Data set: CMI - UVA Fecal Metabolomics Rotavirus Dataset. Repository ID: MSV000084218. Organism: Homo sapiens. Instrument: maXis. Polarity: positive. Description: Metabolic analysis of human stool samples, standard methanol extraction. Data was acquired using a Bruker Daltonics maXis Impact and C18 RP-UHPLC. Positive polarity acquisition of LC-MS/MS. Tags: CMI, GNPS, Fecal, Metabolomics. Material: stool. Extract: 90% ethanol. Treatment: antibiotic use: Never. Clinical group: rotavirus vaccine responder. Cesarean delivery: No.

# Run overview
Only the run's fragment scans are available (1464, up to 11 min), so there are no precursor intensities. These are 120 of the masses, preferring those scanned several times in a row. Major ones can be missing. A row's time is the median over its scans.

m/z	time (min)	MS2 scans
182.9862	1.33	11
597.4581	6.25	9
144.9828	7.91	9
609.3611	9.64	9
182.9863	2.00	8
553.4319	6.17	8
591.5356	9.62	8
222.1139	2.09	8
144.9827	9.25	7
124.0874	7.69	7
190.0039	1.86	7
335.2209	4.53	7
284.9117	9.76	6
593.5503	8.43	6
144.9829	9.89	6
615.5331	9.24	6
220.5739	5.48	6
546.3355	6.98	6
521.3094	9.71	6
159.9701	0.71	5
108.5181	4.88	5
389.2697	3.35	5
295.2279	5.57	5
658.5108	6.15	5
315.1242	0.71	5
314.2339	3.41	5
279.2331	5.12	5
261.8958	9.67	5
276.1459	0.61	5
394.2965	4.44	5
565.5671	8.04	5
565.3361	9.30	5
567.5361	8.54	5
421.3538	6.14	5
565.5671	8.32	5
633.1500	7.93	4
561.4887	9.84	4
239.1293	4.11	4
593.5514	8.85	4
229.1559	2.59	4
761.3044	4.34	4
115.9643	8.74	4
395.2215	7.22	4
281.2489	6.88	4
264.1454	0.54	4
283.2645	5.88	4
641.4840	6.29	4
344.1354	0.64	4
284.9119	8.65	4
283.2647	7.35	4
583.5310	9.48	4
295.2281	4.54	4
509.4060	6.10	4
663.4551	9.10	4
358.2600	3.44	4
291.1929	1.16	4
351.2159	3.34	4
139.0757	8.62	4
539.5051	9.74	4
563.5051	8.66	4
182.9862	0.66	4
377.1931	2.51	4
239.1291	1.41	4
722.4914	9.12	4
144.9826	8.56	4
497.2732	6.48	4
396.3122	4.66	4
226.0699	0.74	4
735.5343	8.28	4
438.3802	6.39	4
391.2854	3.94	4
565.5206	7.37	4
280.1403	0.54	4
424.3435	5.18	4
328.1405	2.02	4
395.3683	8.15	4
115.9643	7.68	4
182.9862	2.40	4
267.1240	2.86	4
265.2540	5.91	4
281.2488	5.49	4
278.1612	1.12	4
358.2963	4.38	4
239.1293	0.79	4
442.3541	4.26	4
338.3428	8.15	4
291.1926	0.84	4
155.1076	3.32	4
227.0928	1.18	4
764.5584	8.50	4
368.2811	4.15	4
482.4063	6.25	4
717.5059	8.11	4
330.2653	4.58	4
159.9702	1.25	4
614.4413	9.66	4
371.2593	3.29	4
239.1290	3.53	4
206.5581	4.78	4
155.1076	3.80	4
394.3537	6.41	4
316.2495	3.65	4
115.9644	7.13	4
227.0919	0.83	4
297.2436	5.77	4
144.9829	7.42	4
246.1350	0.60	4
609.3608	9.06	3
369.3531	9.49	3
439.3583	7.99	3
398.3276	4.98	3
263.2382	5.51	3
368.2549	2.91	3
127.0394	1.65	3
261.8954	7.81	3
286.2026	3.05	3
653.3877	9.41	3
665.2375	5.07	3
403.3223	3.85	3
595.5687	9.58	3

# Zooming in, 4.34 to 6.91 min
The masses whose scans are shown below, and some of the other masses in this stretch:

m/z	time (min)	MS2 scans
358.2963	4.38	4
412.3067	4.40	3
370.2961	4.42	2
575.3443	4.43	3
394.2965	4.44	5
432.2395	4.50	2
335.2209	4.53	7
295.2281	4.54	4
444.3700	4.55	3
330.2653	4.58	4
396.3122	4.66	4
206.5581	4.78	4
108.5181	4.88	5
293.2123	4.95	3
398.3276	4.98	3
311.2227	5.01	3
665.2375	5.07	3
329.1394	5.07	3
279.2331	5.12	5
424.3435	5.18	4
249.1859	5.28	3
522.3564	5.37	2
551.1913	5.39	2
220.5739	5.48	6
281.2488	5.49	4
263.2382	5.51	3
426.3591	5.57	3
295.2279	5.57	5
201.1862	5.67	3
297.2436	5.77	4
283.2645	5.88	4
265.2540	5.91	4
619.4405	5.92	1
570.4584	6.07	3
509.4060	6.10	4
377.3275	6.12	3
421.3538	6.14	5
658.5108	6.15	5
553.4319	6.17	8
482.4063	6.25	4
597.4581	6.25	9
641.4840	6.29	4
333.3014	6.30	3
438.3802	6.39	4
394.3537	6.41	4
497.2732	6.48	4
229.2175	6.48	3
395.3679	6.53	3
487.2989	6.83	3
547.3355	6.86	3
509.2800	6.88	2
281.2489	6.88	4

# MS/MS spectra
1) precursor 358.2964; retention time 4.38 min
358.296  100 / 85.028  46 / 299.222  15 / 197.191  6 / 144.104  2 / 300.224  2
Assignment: Ion formula C20H40NO4+; adduct and structure open.
Peaks:
358.296 C20H40NO4+ precursor
299.222 C17H31O4+ loss of C3H9N
197.191 C13H25O+
85.028 C4H5O2+

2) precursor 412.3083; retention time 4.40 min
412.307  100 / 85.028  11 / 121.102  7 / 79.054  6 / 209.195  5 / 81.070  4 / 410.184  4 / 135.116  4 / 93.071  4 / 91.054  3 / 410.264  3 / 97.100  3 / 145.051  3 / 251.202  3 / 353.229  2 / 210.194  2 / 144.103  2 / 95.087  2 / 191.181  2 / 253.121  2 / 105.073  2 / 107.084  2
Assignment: Fragments are those of a acylcarnitine. Mass fits CAR 16:2;O, C23H41NO5, as [M+H]+.
Peaks:
412.307 C23H42NO5+ precursor
251.202 C16H27O2+
191.181 C14H23+
145.051 C6H9O4+
144.103 C7H14NO2+
121.102 C9H13+
95.087 C7H11+
93.071 C7H9+
91.054 C7H7+
81.070 C6H9+
79.054 C6H7+

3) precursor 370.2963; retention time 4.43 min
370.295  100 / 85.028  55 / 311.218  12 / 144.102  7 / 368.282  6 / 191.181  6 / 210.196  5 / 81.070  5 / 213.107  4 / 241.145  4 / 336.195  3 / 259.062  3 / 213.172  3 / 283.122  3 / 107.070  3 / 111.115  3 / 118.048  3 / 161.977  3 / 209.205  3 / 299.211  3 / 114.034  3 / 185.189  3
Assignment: Ion formula C21H40NO4+; adduct and structure open.
Peaks:
370.295 C21H40NO4+ precursor
241.145 C13H21O4+
191.181 C14H23+
144.102 C7H14NO2+
107.070 C4H11O3+
85.028 C4H5O2+
81.070 C6H9+

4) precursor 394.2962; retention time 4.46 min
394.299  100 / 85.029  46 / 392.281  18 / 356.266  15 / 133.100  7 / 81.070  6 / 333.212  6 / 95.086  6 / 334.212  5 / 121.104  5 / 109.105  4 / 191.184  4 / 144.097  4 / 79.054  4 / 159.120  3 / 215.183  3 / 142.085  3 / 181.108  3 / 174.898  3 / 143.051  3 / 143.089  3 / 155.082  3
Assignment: Ion formula C23H40NO4+; adduct and structure open. Class: Fatty Acyls.
Peaks:
394.299 C23H40NO4+ precursor
143.051 C10H7O+
95.086 C7H11+
85.029 C4H5O2+
81.070 C6H9+
79.054 C6H7+

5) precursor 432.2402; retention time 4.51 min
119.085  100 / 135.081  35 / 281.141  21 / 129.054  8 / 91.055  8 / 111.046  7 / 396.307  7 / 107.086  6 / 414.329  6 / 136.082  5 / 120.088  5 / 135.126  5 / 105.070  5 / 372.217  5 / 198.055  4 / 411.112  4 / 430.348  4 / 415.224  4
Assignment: Ion formula C24H34NO6+; adduct and structure open.
Peaks:
372.217 C22H30NO4+ loss of C2H4O2
281.141 C18H19NO2+•
135.081 C9H11O+
119.085 C9H11+
107.086 C8H11+
105.070 C8H9+
91.055 C7H7+

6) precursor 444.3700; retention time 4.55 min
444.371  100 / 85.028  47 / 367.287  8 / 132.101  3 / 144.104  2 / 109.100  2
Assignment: CAR 18:0;O, C25H49NO5, [M+H]+; acylcarnitine by its class-specific fragments. The places of the oxygens and of any double bond are not determined.
Peaks:
444.371 C25H50NO5+ precursor
367.287 C22H39O4+
85.028 C4H5O2+

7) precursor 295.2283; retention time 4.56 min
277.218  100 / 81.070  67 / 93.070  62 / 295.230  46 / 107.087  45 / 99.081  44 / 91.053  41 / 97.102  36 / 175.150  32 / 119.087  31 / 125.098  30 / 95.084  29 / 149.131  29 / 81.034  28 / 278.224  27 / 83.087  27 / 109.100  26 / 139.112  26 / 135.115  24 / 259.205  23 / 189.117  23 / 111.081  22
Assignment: Ion formula C18H31O3+; adduct and structure open.
Peaks:
295.230 C18H31O3+ precursor
277.218 C18H29O2+ loss of H2O
139.112 C9H15O+
119.087 C9H11+
111.081 C7H11O+
107.087 C8H11+
99.081 C6H11O+
97.102 C7H13+
93.070 C7H9+
83.087 C6H11+
81.070 C6H9+
81.034 C5H5O+

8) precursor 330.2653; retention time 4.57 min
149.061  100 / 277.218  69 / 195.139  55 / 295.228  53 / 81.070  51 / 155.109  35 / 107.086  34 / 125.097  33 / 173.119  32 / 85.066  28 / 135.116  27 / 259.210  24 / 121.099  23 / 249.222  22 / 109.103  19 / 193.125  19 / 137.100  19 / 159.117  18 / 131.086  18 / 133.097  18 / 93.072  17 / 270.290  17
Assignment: Ion formula C18H36NO4+; adduct and structure open.
Peaks:
295.228 C18H31O3+ loss of H2O + NH3
277.218 C18H29O2+ loss of 2 H2O + NH3
249.222 C17H29O+
173.119 C9H17O3+
159.117 C12H15+
149.061 C9H9O2+
131.086 C10H11+
125.097 C8H13O+
107.086 C8H11+
85.066 C5H9O+
81.070 C6H9+

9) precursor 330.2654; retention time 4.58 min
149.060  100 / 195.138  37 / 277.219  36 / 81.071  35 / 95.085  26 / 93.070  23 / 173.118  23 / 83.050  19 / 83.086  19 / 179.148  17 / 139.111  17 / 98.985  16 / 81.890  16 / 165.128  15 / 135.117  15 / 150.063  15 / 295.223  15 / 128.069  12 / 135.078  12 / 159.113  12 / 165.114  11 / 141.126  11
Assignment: Ion formula C18H36NO4+; adduct and structure open.
Peaks:
173.118 C9H17O3+
165.128 C11H17O+
149.060 C9H9O2+
135.117 C10H15+
95.085 C7H11+
93.070 C7H9+
83.086 C6H11+
83.050 C5H7O+
81.071 C6H9+

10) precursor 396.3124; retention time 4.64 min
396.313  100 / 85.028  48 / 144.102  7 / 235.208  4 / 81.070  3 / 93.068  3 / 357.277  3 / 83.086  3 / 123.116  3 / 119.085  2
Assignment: Ion formula C23H42NO4+; adduct and structure open.
Peaks:
396.313 C23H42NO4+ precursor
235.208 C16H27O+
144.102 C7H14NO2+
85.028 C4H5O2+
83.086 C6H11+
81.070 C6H9+

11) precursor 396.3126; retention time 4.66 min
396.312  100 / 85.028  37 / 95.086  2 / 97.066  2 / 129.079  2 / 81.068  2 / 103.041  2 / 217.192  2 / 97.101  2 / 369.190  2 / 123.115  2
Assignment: Ion formula C23H42NO4+; adduct and structure open. Class: Fatty Acyls.
Peaks:
396.312 C23H42NO4+ precursor
97.101 C7H13+
95.086 C7H11+
85.028 C4H5O2+

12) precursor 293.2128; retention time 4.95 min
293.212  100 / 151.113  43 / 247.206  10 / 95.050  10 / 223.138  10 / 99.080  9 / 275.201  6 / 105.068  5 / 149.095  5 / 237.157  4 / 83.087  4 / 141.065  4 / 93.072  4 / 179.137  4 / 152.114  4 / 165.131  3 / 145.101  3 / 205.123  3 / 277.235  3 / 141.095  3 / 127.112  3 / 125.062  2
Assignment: Ion formula C18H29O3+; adduct and structure open.
Peaks:
293.212 C18H29O3+ precursor
275.201 C18H27O2+ loss of H2O
247.206 C17H27O+ loss of CH2O2
205.123 C13H17O2+ loss of C5H12O
151.113 C10H15O+
127.112 C8H15O+
99.080 C6H11O+
95.050 C6H7O+

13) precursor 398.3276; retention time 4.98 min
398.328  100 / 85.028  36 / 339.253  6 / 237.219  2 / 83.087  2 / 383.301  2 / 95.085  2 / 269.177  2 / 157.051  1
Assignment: Ion formula C23H44NO4+; adduct and structure open. Class: Fatty Acyls.
Peaks:
398.328 C23H44NO4+ precursor
339.253 C20H35O4+ loss of C3H9N
269.177 C15H25O4+
157.051 C7H9O4+
85.028 C4H5O2+

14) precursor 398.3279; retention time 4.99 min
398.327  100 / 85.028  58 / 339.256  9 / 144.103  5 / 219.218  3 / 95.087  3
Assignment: CAR 16:1, C23H43NO4, [M+H]+; acylcarnitine by its class-specific fragments. Double-bond position and branching are not determined.
Peaks:
398.327 C23H44NO4+ precursor
339.256 C20H35O4+ loss of C3H9N
144.103 C7H14NO2+
95.087 C7H11+
85.028 C4H5O2+

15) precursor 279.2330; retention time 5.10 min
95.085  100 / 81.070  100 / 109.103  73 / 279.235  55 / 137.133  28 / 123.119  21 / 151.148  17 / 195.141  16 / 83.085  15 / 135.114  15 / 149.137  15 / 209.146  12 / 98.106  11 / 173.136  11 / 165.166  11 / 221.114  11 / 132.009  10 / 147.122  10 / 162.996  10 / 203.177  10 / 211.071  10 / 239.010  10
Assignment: Ion formula C18H31O2+; adduct and structure open.
Peaks:
279.235 C18H31O2+ precursor
137.133 C10H17+
95.085 C7H11+
83.085 C6H11+
81.070 C6H9+

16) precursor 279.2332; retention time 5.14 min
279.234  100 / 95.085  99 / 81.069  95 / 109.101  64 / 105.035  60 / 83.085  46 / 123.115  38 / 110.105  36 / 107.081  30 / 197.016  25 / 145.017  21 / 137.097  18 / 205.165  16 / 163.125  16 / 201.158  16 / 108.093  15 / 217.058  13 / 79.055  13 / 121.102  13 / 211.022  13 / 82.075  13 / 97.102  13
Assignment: Ion formula C18H31O2+; adduct and structure open.
Peaks:
279.234 C18H31O2+ precursor
137.097 C9H13O+
121.102 C9H13+
109.101 C8H13+
97.102 C7H13+
95.085 C7H11+
83.085 C6H11+
81.069 C6H9+
79.055 C6H7+

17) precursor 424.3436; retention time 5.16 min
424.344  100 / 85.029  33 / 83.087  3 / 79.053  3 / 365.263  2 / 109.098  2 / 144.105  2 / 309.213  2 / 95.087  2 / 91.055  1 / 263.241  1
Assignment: Ion formula C25H46NO4+; adduct and structure open. Class: Fatty Acyls.
Peaks:
424.344 C25H46NO4+ precursor
95.087 C7H11+
91.055 C7H7+
85.029 C4H5O2+

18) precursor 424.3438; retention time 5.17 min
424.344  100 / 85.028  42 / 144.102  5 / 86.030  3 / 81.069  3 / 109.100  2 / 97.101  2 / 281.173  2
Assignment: acylcarnitine; CAR 18:2; C25H45NO4; [M+H]+.
Peaks:
424.344 C25H46NO4+ precursor
144.102 C7H14NO2+
97.101 C7H13+
85.028 C4H5O2+

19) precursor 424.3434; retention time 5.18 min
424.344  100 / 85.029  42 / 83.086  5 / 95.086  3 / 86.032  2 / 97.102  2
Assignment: Ion formula C25H46NO4+; adduct and structure open.
Peaks:
424.344 C25H46NO4+ precursor
97.102 C7H13+
95.086 C7H11+
85.029 C4H5O2+
83.086 C6H11+

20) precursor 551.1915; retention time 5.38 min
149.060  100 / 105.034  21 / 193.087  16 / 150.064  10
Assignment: Ion formula C30H31O10+; adduct and structure open. Class: Benzene and substituted derivatives.
Peaks:
193.087 C11H13O3+
149.060 C9H9O2+
105.034 C7H5O+

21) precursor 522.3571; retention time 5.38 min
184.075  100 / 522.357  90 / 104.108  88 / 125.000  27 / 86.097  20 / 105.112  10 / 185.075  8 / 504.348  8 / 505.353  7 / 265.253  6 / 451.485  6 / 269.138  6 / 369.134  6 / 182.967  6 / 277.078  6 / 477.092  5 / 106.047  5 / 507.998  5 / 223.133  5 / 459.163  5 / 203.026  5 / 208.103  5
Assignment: Lipid: LPC 18:1 (C26H52NO7P, [M+H]+). The chain is known only by its carbons and double bonds.
Peaks:
522.357 C26H53NO7P+ precursor
504.348 C26H51NO6P+ loss of H2O
265.253 C18H33O+
223.133 C13H19O3+
184.075 C5H15NO4P+
125.000 C2H6O4P+
104.108 C5H14NO+
86.097 C5H12N+

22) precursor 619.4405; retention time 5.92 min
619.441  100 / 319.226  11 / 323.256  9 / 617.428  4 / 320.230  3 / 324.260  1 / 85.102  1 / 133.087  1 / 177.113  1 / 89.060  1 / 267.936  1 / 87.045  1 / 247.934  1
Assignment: Ion C31H64NaO10+, likely [M+Na]+ of C31H64O10; structure open. Class: Organooxygen compounds. Another ion of the same compound would help confirm this.
Peaks:
619.441 C31H64NaO10+ precursor
323.256 C18H36NaO3+
177.113 C8H17O4+
133.087 C6H13O3+
89.060 C4H9O2+
87.045 C4H7O2+
85.102 C6H13+

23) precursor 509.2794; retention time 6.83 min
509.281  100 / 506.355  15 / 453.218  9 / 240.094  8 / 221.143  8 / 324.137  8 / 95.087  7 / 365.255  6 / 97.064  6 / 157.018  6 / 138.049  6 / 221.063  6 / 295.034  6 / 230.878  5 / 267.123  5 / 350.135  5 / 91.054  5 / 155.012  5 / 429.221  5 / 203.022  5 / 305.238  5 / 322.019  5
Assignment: Tentative composition C29H43NaO4P+. Another ion of the same compound would help confirm this.

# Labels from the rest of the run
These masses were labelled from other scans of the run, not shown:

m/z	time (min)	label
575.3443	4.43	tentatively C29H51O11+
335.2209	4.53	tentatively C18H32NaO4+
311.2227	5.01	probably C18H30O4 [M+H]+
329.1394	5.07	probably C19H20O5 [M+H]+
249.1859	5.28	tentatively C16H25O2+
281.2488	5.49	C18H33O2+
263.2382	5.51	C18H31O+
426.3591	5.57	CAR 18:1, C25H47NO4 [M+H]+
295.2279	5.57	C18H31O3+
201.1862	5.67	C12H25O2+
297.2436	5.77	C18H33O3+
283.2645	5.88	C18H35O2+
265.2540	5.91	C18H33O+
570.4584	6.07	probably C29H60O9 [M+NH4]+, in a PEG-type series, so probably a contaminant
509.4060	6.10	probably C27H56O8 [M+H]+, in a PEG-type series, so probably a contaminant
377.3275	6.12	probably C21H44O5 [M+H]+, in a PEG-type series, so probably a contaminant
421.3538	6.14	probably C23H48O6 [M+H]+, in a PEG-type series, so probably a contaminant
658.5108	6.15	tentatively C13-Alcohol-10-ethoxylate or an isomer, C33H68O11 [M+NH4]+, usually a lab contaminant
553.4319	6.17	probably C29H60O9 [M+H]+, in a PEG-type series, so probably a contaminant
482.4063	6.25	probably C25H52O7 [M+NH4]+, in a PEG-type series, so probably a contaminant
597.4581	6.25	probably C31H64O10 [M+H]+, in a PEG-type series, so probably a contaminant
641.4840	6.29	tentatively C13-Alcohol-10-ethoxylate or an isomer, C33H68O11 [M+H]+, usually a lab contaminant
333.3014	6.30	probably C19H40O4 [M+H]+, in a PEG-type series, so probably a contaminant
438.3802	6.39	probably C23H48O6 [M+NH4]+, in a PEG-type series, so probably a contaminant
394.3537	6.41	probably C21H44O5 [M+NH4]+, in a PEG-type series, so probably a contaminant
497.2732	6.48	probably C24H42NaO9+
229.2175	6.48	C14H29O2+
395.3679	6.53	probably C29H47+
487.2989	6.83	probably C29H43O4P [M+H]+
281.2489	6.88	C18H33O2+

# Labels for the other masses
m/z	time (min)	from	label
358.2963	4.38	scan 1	C20H40NO4+
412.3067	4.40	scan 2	CAR 16:2;O, C23H41NO5 [M+H]+
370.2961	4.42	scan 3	C21H40NO4+
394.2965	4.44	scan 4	C23H40NO4+
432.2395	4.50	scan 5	C24H34NO6+
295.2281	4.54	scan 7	C18H31O3+
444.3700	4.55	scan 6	CAR 18:0;O, C25H49NO5 [M+H]+
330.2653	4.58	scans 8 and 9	C18H36NO4+
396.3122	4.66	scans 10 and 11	C23H42NO4+
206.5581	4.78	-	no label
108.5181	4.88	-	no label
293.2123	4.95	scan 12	C18H29O3+
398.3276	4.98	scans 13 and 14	CAR 16:1, C23H43NO4 [M+H]+
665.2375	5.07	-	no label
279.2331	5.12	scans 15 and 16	C18H31O2+
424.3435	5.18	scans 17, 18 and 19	CAR 18:2, C25H45NO4 [M+H]+
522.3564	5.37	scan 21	LPC 18:1, C26H52NO7P [M+H]+
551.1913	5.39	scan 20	C30H31O10+
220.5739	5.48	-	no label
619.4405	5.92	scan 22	probably C31H64O10 [M+Na]+
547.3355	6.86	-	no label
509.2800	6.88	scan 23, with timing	probably [M+Na]+ of the molecule that gives 487.2989 (C29H43O4P)

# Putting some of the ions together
- At 6.83 min, 2 masses probably come from one molecule, C29H43O4P: 487.2989 [M+H]+ and 509.2800 [M+Na]+.